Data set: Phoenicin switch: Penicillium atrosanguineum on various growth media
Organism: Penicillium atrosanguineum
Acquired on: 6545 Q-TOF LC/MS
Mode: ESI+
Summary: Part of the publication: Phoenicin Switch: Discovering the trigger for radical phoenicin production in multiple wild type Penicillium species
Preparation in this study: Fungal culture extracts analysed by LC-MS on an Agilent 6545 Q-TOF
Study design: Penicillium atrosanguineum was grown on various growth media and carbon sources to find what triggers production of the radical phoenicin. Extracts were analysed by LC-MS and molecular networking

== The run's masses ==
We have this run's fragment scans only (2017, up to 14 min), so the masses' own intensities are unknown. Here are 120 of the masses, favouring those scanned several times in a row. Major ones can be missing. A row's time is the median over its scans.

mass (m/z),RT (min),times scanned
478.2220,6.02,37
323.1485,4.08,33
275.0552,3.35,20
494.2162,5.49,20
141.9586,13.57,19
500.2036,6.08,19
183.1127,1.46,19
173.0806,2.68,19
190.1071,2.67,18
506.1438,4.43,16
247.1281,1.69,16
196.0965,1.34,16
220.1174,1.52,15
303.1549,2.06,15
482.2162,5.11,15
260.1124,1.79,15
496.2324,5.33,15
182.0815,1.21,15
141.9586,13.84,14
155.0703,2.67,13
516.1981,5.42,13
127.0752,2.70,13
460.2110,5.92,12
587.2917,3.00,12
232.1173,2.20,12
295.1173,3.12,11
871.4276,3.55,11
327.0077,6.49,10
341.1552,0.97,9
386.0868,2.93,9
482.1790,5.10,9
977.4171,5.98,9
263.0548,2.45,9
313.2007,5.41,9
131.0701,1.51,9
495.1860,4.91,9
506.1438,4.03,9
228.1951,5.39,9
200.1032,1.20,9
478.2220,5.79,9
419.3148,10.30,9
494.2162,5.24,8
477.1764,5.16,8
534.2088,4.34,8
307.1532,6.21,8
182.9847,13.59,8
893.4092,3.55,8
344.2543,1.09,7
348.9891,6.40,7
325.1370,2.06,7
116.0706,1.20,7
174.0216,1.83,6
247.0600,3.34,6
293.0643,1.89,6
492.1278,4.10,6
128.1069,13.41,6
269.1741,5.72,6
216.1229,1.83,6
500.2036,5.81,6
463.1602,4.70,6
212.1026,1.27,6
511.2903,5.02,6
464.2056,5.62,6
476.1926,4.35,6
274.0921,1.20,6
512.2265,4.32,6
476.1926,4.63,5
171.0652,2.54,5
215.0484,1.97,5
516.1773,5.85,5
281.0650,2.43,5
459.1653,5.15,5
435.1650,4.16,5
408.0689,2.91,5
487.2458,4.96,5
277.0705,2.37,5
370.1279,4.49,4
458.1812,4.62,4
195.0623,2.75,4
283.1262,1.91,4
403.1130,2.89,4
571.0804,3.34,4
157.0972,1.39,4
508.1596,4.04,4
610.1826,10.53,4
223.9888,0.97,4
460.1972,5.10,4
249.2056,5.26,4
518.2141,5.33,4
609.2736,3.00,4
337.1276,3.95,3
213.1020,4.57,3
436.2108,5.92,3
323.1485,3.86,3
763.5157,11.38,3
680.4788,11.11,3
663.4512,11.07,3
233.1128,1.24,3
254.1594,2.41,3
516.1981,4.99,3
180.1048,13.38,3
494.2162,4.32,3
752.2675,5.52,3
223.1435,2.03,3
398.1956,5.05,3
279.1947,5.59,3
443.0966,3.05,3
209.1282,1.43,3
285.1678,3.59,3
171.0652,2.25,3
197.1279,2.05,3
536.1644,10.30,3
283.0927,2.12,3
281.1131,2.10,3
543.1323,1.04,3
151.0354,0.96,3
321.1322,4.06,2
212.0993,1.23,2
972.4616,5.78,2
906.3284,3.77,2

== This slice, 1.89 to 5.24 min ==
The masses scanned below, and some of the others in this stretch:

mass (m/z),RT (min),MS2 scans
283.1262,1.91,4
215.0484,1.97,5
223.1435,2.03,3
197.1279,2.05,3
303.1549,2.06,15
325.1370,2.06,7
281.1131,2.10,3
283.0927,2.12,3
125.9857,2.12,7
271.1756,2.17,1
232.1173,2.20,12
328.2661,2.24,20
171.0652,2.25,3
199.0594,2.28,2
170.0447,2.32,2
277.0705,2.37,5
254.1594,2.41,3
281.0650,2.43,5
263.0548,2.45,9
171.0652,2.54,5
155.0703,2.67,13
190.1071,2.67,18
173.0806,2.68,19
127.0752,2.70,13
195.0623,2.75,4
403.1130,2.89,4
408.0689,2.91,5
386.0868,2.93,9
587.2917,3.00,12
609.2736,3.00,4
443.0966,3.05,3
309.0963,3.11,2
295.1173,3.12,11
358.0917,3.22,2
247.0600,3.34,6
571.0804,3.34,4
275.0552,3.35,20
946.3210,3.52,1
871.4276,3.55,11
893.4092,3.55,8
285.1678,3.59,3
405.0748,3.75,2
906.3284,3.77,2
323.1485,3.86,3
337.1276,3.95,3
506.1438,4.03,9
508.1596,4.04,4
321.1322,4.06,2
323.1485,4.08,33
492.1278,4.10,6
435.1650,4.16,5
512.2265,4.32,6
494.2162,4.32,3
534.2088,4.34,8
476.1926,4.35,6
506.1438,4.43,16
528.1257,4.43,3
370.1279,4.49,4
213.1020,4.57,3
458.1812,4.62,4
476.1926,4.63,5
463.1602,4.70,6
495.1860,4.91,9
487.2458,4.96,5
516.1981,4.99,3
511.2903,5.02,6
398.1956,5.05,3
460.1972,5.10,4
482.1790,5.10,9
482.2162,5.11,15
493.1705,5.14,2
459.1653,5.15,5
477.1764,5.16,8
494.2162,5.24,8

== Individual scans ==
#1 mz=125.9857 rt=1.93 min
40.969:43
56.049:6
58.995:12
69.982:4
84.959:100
Likely calcium adduct ion: CaC3H4NO2+. Confidence 0.75.

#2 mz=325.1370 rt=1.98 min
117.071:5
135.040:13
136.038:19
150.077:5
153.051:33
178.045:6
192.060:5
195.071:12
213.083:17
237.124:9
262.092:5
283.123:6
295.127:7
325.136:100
[M+Na]+ of C13H22N2O6, probably CC(=O)NC(CCCN(O)C(=O)C=C(C)CCO)C(=O)O. Confidence 0.72.
Annotated peaks: 117.071 = C9H9+; 136.038 = C5H7NNaO2+; 150.077 = C5H12NO4+; 213.083 = C7H14N2NaO4+; 237.124 = C12H17N2O3+; 295.127 = C12H20N2NaO5+ loss of CH2O; 325.136 = C13H22N2NaO6+ precursor
Candidates for C13H22N2O6 [M+Na]+, with the chance of each: CC(=O)NC(CCCN(O)C(=O)C=C(C)CCO)C(=O)O: 0.72; other: 0.28

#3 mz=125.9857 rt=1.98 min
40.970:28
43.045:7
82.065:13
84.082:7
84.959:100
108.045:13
Reads as inorganic or metal-containing ion. This scan alone may not settle the call. Confidence 0.71.

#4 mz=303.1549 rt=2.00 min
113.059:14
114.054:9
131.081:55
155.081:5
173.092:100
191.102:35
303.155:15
Appears at about the same time as scan 2, and together they fit one molecule, C13H22N2O6, as [M+Na]+ there and [M+H]+ here. [M+H]+ of C13H22N2O6, probably CC(=O)NC(CCCN(O)C(=O)C=C(C)CCO)C(=O)O. Confidence 0.72.
Annotated peaks: 113.059 = C6H9O2+ (*C(=O)C=C(C)CCO); 114.054 = C5H8NO2+; 131.081 = C5H11N2O2+; 155.081 = C7H11N2O2+; 173.092 = C7H13N2O3+; 191.102 = C7H15N2O4+ (*N(O)CCCC(NC(C)=O)C(=O)O); 303.155 = C13H23N2O6+ precursor
Candidates for C13H22N2O6 [M+H]+, with the chance of each: CC(=O)NC(CCCN(O)C(=O)C=C(C)CCO)C(=O)O: 0.72; other: 0.28

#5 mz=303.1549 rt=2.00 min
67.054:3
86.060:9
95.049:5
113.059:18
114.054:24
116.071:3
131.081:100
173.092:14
Appears at about the same time as scan 2, and together they fit one molecule, C13H22N2O6, as [M+Na]+ there and [M+H]+ here. [M+H]+ of C13H22N2O6; best candidate, uncertain: CC(=O)NC(CCCN(O)C(=O)C=C(C)CCO)C(=O)O. Confidence 0.68.
Annotated peaks: 86.060 = C4H8NO+; 95.049 = C6H7O+; 113.059 = C6H9O2+; 114.054 = C5H8NO2+; 131.081 = C5H11N2O2+; 173.092 = C7H13N2O3+
Candidates for C13H22N2O6 [M+H]+, with the chance of each: CC(=O)NC(CCCN(O)C(=O)C=C(C)CCO)C(=O)O: 0.68; other: 0.32

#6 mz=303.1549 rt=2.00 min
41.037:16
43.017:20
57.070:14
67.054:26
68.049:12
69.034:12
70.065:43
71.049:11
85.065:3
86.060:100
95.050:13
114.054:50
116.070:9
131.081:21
Appears at about the same time as scan 2, and together they fit one molecule, C13H22N2O6, as [M+Na]+ there and [M+H]+ here. [M+H]+ of C13H22N2O6; best candidate, uncertain: CC(=O)NC(CCCN(O)C(=O)C=C(C)CCO)C(=O)O. Confidence 0.54. Class: Carboxylic acids and derivatives.
Annotated peaks: 43.017 = C2H3O+; 57.070 = C4H9+; 67.054 = C5H7+; 68.049 = C4H6N+; 69.034 = C4H5O+; 70.065 = C4H8N+; 71.049 = C4H7O+; 86.060 = C4H8NO+; 95.050 = C6H7O+; 114.054 = C5H8NO2+; 116.070 = C5H10NO2+; 131.081 = C5H11N2O2+
Candidates for C13H22N2O6 [M+H]+, with the chance of each: CC(=O)NC(CCCN(O)C(=O)C=C(C)CCO)C(=O)O: 0.54; other: 0.46

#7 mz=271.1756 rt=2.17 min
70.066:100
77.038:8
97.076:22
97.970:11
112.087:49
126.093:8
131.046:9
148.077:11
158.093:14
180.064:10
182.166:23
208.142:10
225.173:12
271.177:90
Formula candidates: C12H23N4O3+, score 0.88. If right, neutral C12H22N4O3, [M+H]+. Under C12H23N4O3+: assigned product ions: 158.093 C6H12N3O2+, 112.087 C5H10N3+, 97.076 C5H9N2+, 77.038 C6H5+, 70.066 C4H8N+. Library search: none.

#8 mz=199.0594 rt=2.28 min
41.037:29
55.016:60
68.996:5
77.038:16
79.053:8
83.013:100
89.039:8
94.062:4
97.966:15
Ion C9H11O5+, likely [M+H]+ of C9H10O5; structure open. Confidence 0.89.
Annotated peaks: 68.996 = C3HO2+; 77.038 = C6H5+; 79.053 = C6H7+; 83.013 = C4H3O2+; 89.039 = C7H5+

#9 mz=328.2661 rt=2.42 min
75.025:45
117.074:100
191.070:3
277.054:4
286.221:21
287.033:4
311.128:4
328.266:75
Neutral losses: C3H6 to 286.221. Formula candidates: C19H38NOS+, score 0.34. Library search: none.

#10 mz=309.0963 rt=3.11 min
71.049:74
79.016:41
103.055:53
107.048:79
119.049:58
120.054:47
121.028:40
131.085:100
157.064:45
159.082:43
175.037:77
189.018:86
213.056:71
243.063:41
Best ion formula, uncertain: C15H17O7+. Confidence 0.83.
Annotated peaks: 71.049 = C4H7O+; 103.055 = C8H7+; 107.048 = C7H7O+; 119.049 = C8H7O+; 121.028 = C7H5O2+; 131.085 = C10H11+; 157.064 = C11H9O+

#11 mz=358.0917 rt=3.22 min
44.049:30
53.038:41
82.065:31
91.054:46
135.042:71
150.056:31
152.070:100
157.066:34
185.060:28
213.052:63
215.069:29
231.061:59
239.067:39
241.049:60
[M+H]+ of C13H18F3NO5S, probably CC(C)(C)OC(=O)N1C2C=C(OS(=O)(=O)C(F)(F)F)CC1CC2. Confidence 0.71.
Annotated peaks: 44.049 = C2H6N+; 53.038 = C4H5+; 82.065 = C5H8N+; 135.042 = C6H6F3+; 152.070 = C8H10NO2+; 213.052 = C11H8F3O+; 231.061 = C11H10F3O2+
Candidates for C13H18F3NO5S [M+H]+, with the chance of each: CC(C)(C)OC(=O)N1C2C=C(OS(=O)(=O)C(F)(F)F)CC1CC2: 0.71; other: 0.29

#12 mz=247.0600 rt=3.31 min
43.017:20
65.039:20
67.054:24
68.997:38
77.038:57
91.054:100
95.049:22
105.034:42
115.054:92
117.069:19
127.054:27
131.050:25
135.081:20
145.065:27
Ion C13H11O5+, likely [M+H]+ of C13H10O5; structure open. Confidence 0.79.
Annotated peaks: 43.017 = C2H3O+; 65.039 = C5H5+; 67.054 = C5H7+; 68.997 = C3HO2+; 77.038 = C6H5+; 91.054 = C7H7+; 95.049 = C6H7O+; 105.034 = C7H5O+; 115.054 = C9H7+; 117.069 = C9H9+; 127.054 = C10H7+; 145.065 = C10H9O+
Candidates for C13H10O5 [M+H]+, with the chance of each: 7,8-dihydroxy-3,9-dimethylpyrano[4,3-b][1]benzofuran-1-one, Cc1cc2oc3cc(O)c(O)c(C)c3c2c(=O)o1: 0.09; 6,7-dihydroxy-3,8-dimethylpyrano[4,3-b][1]benzofuran-1-one, Cc1cc2oc3c(O)c(O)c(C)cc3c2c(=O)o1: 0.05; Citromycin, Cc1cc(=O)c2c(o1)-c1cc(O)c(O)cc1OC2: 0.03; other: 0.83

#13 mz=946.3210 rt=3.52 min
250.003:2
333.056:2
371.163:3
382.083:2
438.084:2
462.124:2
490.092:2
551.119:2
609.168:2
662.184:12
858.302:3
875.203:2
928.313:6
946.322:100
Neutral losses: H2O to 928.313. No confident formula. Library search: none.

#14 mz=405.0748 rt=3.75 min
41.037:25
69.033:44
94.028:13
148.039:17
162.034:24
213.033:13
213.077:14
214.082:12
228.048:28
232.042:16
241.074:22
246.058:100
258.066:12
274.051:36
Formula candidates: C18H17N2O7S+, score 0.13. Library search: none.

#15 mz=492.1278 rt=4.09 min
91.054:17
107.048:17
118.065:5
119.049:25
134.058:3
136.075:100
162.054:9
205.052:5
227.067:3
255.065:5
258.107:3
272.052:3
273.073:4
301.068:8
Best ion formula, uncertain: C26H22NO9+. Confidence 0.54.
Annotated peaks: 91.054 = C7H7+; 107.048 = C7H7O+; 118.065 = C8H8N+; 119.049 = C8H7O+; 136.075 = C8H10NO+; 162.054 = C9H8NO2+; 255.065 = C15H11O4+

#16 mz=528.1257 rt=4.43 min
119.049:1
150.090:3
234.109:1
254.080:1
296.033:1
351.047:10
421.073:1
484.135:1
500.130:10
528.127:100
Neutral losses: CO to 500.130. Formula candidates: C22H27NO12P+, score 0.12; C27H23NNaO9+, score 0.10. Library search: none.

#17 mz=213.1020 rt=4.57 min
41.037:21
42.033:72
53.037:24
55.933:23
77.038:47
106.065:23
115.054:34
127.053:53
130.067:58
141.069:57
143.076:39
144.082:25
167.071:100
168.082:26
The ion is C13H13N2O+. This scan alone may not settle the call.

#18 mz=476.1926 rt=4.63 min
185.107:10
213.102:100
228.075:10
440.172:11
Ion C25H26N5O5+, likely [M+H]+ of C25H25N5O5; structure open. Confidence 0.89. Class: Diazanaphthalenes.
Annotated peaks: 185.107 = C12H13N2+; 213.102 = C13H13N2O+; 228.075 = C12H10N3O2+; 440.172 = C25H22N5O3+ loss of 2 H2O

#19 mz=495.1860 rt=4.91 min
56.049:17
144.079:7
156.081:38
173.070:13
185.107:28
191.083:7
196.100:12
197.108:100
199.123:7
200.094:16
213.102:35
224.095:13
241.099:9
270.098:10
Ion C25H27N4O7+, likely [M+H]+ of C25H26N4O7; structure open. Confidence 0.86.
Annotated peaks: 56.049 = C3H6N+; 156.081 = C11H10N+; 173.070 = C10H9N2O+; 185.107 = C12H13N2+; 196.100 = C13H12N2+•; 197.108 = C13H13N2+; 199.123 = C13H15N2+; 200.094 = C12H12N2O+•; 213.102 = C13H13N2O+; 224.095 = C14H12N2O+•; 270.098 = C12H16NO6+
Candidates for C25H26N4O7 [M+H]+, with the chance of each: CC(O)c1nc2ccccc2c(=O)n1C(CC1(O)c2ccccc2N2C(=O)C(C)(C)N(O)C21)C(=O)O (in silico): 0.17; other: 0.83

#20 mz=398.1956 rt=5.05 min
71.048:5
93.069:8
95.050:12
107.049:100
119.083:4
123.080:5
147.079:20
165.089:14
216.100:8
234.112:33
The ion is C23H28NO5+. May be an in-source fragment. Confidence 0.93.
Annotated peaks: 93.069 = C7H9+; 95.050 = C6H7O+; 107.049 = C7H7O+; 123.080 = C8H11O+; 216.100 = C13H14NO2+; 234.112 = C13H16NO3+

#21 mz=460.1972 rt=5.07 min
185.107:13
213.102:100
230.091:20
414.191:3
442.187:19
Ion C25H26N5O4+, likely [M+H]+ of C25H25N5O4; structure open. Confidence 0.86. Class: Diazanaphthalenes.
Annotated peaks: 185.107 = C12H13N2+; 213.102 = C13H13N2O+; 230.091 = C12H12N3O2+; 442.187 = C25H24N5O3+ loss of H2O
Candidates for C25H25N5O4 [M+H]+, with the chance of each: CC1NC(=O)C(CC2(O)c3ccccc3N3C(=O)C(C)(C)NC32)n2c1nc1ccccc1c2=O: 0.38; CCC1NC2N(C1=O)c1ccccc1C2(O)CC1C(=O)NC(C)c2nc3ccccc3c(=O)n21 (in silico): 0.13; other: 0.49

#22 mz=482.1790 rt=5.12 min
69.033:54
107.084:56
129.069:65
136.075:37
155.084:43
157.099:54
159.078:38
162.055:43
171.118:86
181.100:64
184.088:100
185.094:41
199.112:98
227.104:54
Appears at about the same time as scan 21, and together they fit one molecule, C25H25N5O4, as [M+H]+ there and [M+Na]+ here. That would make the ion C25H25N5NaO4+.
Annotated peaks: 69.033 = C4H5O+; 107.084 = C8H11+; 129.069 = C10H9+; 136.075 = C8H10NO+; 159.078 = C9H12NaO+; 162.055 = C9H8NO2+; 181.100 = C14H13+; 184.088 = C13H12O+•; 199.112 = C14H15O+; 227.104 = C13H16NaO2+

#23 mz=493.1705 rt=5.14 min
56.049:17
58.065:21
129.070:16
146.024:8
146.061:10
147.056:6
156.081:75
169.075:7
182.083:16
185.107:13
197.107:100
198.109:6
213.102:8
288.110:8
Ion C25H25N4O7+, likely [M+H]+ of C25H24N4O7; structure open. Confidence 0.89.
Annotated peaks: 56.049 = C3H6N+; 58.065 = C3H8N+; 129.070 = C10H9+; 146.061 = C9H8NO+; 147.056 = C8H7N2O+; 156.081 = C11H10N+; 169.075 = C11H9N2+; 182.083 = C12H10N2+•; 185.107 = C12H13N2+; 197.107 = C13H13N2+; 213.102 = C13H13N2O+

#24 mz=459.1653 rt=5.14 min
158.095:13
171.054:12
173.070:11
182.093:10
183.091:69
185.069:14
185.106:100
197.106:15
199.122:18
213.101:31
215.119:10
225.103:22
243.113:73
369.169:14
Ion C25H23N4O5+, likely [M+H]+ of C25H22N4O5; structure open. Confidence 0.72.
Annotated peaks: 171.054 = C10H7N2O+; 173.070 = C10H9N2O+; 182.093 = C8H12N3O2+; 183.091 = C12H11N2+; 185.069 = C11H9N2O+; 185.106 = C12H13N2+; 197.106 = C13H13N2+; 199.122 = C13H15N2+; 213.101 = C13H13N2O+; 225.103 = C14H13N2O+; 243.113 = C14H15N2O2+; 369.169 = C23H21N4O+ loss of C2H2O4
Candidates, with the chance of each: CC(=O)c1nc2ccccc2c(=O)n1C1CC2(OC1=O)c1ccccc1N1C(=O)C(C)(C)NC12 as [M+H]+: 0.18; CC(=O)N1C2N(C(=O)C1(C)C)c1ccccc1C21CC(n2cnc3ccccc3c2=O)C(=O)O1 as [M+H]+ (in silico): 0.05; CC(=O)c1nc2ccccc2c(=O)n1C(CC1(O)c2ccccc2N2C(=O)C(C)(C)NC21)C(=O)O as [M+H-H2O]+: 0.04; other: 0.73

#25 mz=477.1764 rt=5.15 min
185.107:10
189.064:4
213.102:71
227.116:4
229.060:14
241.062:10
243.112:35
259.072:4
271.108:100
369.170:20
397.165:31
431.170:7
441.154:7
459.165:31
Ion C25H25N4O6+, likely [M+H]+ of C25H24N4O6; structure open. Confidence 0.99. Class: Carboxylic acids and derivatives.
Annotated peaks: 185.107 = C12H13N2+; 213.102 = C13H13N2O+; 229.060 = C12H9N2O3+; 241.062 = C13H9N2O3+; 243.112 = C14H15N2O2+; 271.108 = C15H15N2O3+; 431.170 = C24H23N4O4+ loss of CH2O2; 441.154 = C25H21N4O4+ loss of 2 H2O; 459.165 = C25H23N4O5+ loss of H2O
Candidates for C25H24N4O6 [M+H]+, with the chance of each: CC(=O)c1nc2ccccc2c(=O)n1C(CC1(O)c2ccccc2N2C(=O)C(C)(C)NC21)C(=O)O: 0.23; other: 0.77

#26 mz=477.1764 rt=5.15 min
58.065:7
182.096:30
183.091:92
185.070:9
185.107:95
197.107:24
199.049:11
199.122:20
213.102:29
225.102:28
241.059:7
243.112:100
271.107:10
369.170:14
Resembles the [M+H]+ spectrum of Tryptoquivaline Q (CC1(C)NC2N(C1=O)c1ccccc1C2(O)CC(C(=O)O)n1cnc2ccccc2c1=O, m/z 435.1663); the precursor differs by +C2H2O. Likely C25H24N4O6, observed as [M+H]+. The formula is firmer than the structure.
Annotated peaks: 182.096 = C13H12N+; 183.091 = C12H11N2+; 185.070 = C11H9N2O+; 185.107 = C12H13N2+; 197.107 = C13H13N2+; 199.122 = C13H15N2+; 213.102 = C13H13N2O+; 225.102 = C14H13N2O+; 243.112 = C14H15N2O2+; 271.107 = C15H15N2O3+

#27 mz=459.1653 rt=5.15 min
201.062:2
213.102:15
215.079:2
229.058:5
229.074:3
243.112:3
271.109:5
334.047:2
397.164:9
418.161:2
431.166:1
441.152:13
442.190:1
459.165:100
Appears at about the same time as scan 25, and the two masses fit one molecule, C25H24N4O6, as [M+H]+ there and [M+H-H2O]+ here. So this ion is probably C25H23N4O5+.
Annotated peaks: 201.062 = C6H9N4O4+; 213.102 = C13H13N2O+; 215.079 = C9H13NO5+•; 229.074 = C13H11NO3+•; 243.112 = C14H15N2O2+; 271.109 = C15H15N2O3+; 397.164 = C24H21N4O2+ loss of CH2O3; 418.161 = C23H22N4O4+•; 441.152 = C25H21N4O4+ loss of H2O; 459.165 = C25H23N4O5+ precursor

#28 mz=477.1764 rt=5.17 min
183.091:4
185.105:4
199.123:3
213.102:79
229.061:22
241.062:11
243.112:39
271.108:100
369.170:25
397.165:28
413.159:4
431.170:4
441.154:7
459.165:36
Ion C25H25N4O6+, likely [M+H]+ of C25H24N4O6; structure open. Confidence 0.99. Class: Carboxylic acids and derivatives.
Annotated peaks: 183.091 = C12H11N2+; 213.102 = C13H13N2O+; 229.061 = C12H9N2O3+; 243.112 = C14H15N2O2+; 271.108 = C15H15N2O3+; 431.170 = C24H23N4O4+ loss of CH2O2; 441.154 = C25H21N4O4+ loss of 2 H2O; 459.165 = C25H23N4O5+ loss of H2O
Candidates for C25H24N4O6 [M+H]+, with the chance of each: CC(=O)c1nc2ccccc2c(=O)n1C(CC1(O)c2ccccc2N2C(=O)C(C)(C)NC21)C(=O)O: 0.23; other: 0.77

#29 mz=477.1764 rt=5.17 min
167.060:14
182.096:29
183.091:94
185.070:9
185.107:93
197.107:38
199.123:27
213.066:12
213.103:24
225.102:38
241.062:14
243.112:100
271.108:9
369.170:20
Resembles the [M+H]+ spectrum of Tryptoquivaline Q (CC1(C)NC2N(C1=O)c1ccccc1C2(O)CC(C(=O)O)n1cnc2ccccc2c1=O, m/z 435.1663); the precursor differs by +C2H2O. Formula C25H24N4O6, [M+H]+. The formula is firmer than the structure.
Annotated peaks: 182.096 = C13H12N+; 183.091 = C12H11N2+; 185.070 = C11H9N2O+; 185.107 = C12H13N2+; 197.107 = C13H13N2+; 199.123 = C13H15N2+; 213.066 = C12H9N2O2+; 213.103 = C13H13N2O+; 225.102 = C14H13N2O+; 243.112 = C14H15N2O2+; 271.108 = C15H15N2O3+

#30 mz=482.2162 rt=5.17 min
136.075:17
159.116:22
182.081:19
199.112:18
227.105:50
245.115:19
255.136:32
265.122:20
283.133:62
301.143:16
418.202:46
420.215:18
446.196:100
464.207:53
Ion C27H32NO7+, likely [M+H]+ of C27H31NO7; structure open. Confidence 0.88. Class: Carboxylic acids and derivatives.
Annotated peaks: 136.075 = C8H10NO+; 159.116 = C12H15+; 182.081 = C9H12NO3+; 199.112 = C14H15O+; 227.105 = C15H15O2+; 255.136 = C17H19O2+; 265.122 = C18H17O2+; 283.133 = C18H19O3+; 301.143 = C18H21O4+; 418.202 = C26H28NO4+ loss of CH2O2 + H2O; 420.215 = C26H30NO4+ loss of CH2O3; 446.196 = C27H28NO5+ loss of 2 H2O; 464.207 = C27H30NO6+ loss of H2O
Candidates for C27H31NO7 [M+H]+, with the chance of each: CC(C=CC(=O)C(C)C(=O)NC(Cc1ccc(O)cc1)C(=O)O)=CC=CC(C)=CC(C)=CC(=O)O (in silico): 0.10; other: 0.90

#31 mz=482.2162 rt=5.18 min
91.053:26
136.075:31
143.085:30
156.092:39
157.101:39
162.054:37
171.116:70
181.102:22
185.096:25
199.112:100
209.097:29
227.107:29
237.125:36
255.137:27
The ion is C27H32NO7+. Confidence 0.95.
Annotated peaks: 91.053 = C7H7+; 136.075 = C8H10NO+; 143.085 = C11H11+; 156.092 = C12H12+•; 157.101 = C12H13+; 162.054 = C9H8NO2+; 171.116 = C13H15+; 181.102 = C14H13+; 185.096 = C13H13O+; 199.112 = C14H15O+; 209.097 = C15H13O+; 227.107 = C15H15O2+; 255.137 = C17H19O2+

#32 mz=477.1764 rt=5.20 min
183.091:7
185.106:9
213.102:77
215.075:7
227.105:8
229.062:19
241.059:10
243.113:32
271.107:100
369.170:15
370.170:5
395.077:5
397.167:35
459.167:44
Ion C25H25N4O6+, likely [M+H]+ of C25H24N4O6; structure open. Confidence 0.98. Class: Carboxylic acids and derivatives.
Annotated peaks: 183.091 = C12H11N2+; 185.106 = C12H13N2+; 213.102 = C13H13N2O+; 229.062 = C12H9N2O3+; 241.059 = C13H9N2O3+; 243.113 = C14H15N2O2+; 271.107 = C15H15N2O3+; 397.167 = C24H21N4O2+ loss of CH4O4; 459.167 = C25H23N4O5+ loss of H2O
Candidates for C25H24N4O6 [M+H]+, with the chance of each: CC(=O)c1nc2ccccc2c(=O)n1C(CC1(O)c2ccccc2N2C(=O)C(C)(C)NC21)C(=O)O: 0.23; other: 0.77

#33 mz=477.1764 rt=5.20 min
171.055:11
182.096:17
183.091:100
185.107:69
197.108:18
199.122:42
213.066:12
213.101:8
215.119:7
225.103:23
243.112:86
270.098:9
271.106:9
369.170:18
Ion C25H25N4O6+, likely [M+H]+ of C25H24N4O6; structure open. Confidence 0.92.
Annotated peaks: 171.055 = C10H7N2O+; 182.096 = C13H12N+; 183.091 = C12H11N2+; 185.107 = C12H13N2+; 197.108 = C13H13N2+; 199.122 = C13H15N2+; 213.066 = C12H9N2O2+; 213.101 = C13H13N2O+; 215.119 = C13H15N2O+; 225.103 = C14H13N2O+; 243.112 = C14H15N2O2+; 270.098 = C12H16NO6+; 271.106 = C15H15N2O3+
Candidates for C25H24N4O6 [M+H]+, with the chance of each: CC(=O)c1nc2ccccc2c(=O)n1C(CC1(O)c2ccccc2N2C(=O)C(C)(C)NC21)C(=O)O: 0.17; other: 0.83

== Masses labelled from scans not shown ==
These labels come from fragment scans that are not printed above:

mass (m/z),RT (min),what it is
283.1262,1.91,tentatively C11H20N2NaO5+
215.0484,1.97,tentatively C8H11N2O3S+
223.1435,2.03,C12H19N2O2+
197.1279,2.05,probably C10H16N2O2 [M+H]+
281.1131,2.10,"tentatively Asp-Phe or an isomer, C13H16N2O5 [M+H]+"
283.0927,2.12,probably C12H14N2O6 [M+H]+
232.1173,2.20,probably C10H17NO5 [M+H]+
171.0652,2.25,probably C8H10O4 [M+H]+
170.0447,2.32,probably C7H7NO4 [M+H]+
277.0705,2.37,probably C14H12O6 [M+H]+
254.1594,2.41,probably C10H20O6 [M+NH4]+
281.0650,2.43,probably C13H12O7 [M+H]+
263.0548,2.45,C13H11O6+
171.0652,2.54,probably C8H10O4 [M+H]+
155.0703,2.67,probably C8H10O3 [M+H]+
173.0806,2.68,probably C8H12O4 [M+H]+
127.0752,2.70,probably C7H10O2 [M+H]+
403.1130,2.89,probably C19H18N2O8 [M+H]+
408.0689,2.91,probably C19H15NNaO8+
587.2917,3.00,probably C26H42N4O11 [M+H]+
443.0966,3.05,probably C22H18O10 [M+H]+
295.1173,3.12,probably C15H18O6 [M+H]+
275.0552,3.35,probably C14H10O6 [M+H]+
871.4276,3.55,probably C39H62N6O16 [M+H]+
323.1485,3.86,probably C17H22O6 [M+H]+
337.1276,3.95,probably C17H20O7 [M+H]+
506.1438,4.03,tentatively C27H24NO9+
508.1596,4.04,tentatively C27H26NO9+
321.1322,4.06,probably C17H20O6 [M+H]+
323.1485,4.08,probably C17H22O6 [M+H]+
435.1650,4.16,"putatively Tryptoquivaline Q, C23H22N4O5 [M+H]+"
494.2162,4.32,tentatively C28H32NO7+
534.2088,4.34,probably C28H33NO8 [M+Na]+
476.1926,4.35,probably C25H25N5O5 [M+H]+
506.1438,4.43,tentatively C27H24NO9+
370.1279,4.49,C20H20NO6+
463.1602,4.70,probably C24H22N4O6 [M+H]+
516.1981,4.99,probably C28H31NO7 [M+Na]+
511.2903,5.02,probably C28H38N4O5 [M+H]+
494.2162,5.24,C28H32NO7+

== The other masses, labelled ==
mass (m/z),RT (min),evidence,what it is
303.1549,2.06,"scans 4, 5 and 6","likely CC(=O)NC(CCCN(O)C(=O)C=C(C)CCO)C(=O)O, C13H22N2O6 [M+H]+"
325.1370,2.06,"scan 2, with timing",probably [M+Na]+ of the molecule that gives 303.1549 (likely CC(=O)NC(CCCN(O)C(=O)C=C(C)CCO)C(=O)O)
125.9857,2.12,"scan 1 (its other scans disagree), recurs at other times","probably a calcium adduct ion (perhaps background, or a peak's tail)"
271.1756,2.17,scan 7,not assigned
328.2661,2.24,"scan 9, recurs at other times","not assigned (perhaps background, or a peak's tail)"
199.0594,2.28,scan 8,probably C9H10O5 [M+H]+
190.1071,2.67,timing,probably [M+NH4]+ of the molecule that gives 173.0806 (C8H12O4)
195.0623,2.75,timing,probably [M+Na]+ of the molecule that gives 173.0806 (C8H12O4)
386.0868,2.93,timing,probably [M+H-NH3]+ of the molecule that gives 403.1130 (C19H18N2O8)
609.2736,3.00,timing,probably [M+Na]+ of the molecule that gives 587.2917 (C26H42N4O11)
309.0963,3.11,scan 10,tentatively C15H17O7+
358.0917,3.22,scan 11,"likely CC(C)(C)OC(=O)N1C2C=C(OS(=O)(=O)C(F)(F)F)CC1CC2, C13H18F3NO5S [M+H]+"
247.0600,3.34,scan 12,probably C13H10O5 [M+H]+
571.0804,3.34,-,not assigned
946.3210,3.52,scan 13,not assigned
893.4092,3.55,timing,probably [M+Na]+ of the molecule that gives 871.4276 (C39H62N6O16)
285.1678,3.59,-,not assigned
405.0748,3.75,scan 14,not assigned
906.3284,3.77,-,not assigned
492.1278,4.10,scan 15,tentatively C26H22NO9+
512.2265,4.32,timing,probably [M+H]+ of the molecule that gives 534.2088 (C28H33NO8)
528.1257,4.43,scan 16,not assigned
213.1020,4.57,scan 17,probably C13H13N2O+
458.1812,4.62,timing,probably [M+H-H2O]+ of the molecule that gives 476.1926 (C25H25N5O5)
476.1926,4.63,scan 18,probably C25H25N5O5 [M+H]+
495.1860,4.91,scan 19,probably C25H26N4O7 [M+H]+
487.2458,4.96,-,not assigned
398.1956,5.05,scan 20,C23H28NO5+
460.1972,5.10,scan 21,probably C25H25N5O4 [M+H]+
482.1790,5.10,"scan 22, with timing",probably [M+Na]+ of the molecule that gives 460.1972 (C25H25N5O4)
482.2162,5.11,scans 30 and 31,probably C27H31NO7 [M+H]+
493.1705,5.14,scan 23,probably C25H24N4O7 [M+H]+
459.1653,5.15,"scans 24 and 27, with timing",probably [M+H-H2O]+ of the molecule that gives 477.1764 (C25H24N4O6)
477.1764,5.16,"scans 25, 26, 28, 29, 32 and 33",probably C25H24N4O6 [M+H]+

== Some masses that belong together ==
- At 2.06 min, 2 masses probably come from one molecule, likely CC(=O)NC(CCCN(O)C(=O)C=C(C)CCO)C(=O)O (C13H22N2O6): 303.1549 [M+H]+ and 325.1370 [M+Na]+.
- At 2.68 min, 3 masses probably come from one molecule, C8H12O4: 173.0806 [M+H]+, 195.0623 [M+Na]+ and 190.1071 [M+NH4]+.
- At 2.89 min, 2 masses probably come from one molecule, C19H18N2O8: 403.1130 [M+H]+ and 386.0868 [M+H-NH3]+.
- At 3.00 min, 2 masses probably come from one molecule, C26H42N4O11: 587.2917 [M+H]+ and 609.2736 [M+Na]+.
- At 3.55 min, 2 masses probably come from one molecule, C39H62N6O16: 871.4276 [M+H]+ and 893.4092 [M+Na]+.
- At 4.34 min, 2 masses probably come from one molecule, C28H33NO8: 534.2088 [M+Na]+ and 512.2265 [M+H]+.
- At 4.63 min, 2 masses probably come from one molecule, C25H25N5O5: 476.1926 [M+H]+ and 458.1812 [M+H-H2O]+.
- At 5.10 min, 2 masses probably come from one molecule, C25H25N5O4: 460.1972 [M+H]+ and 482.1790 [M+Na]+.
- At 5.16 min, 2 masses probably come from one molecule, C25H24N4O6: 477.1764 [M+H]+ and 459.1653 [M+H-H2O]+.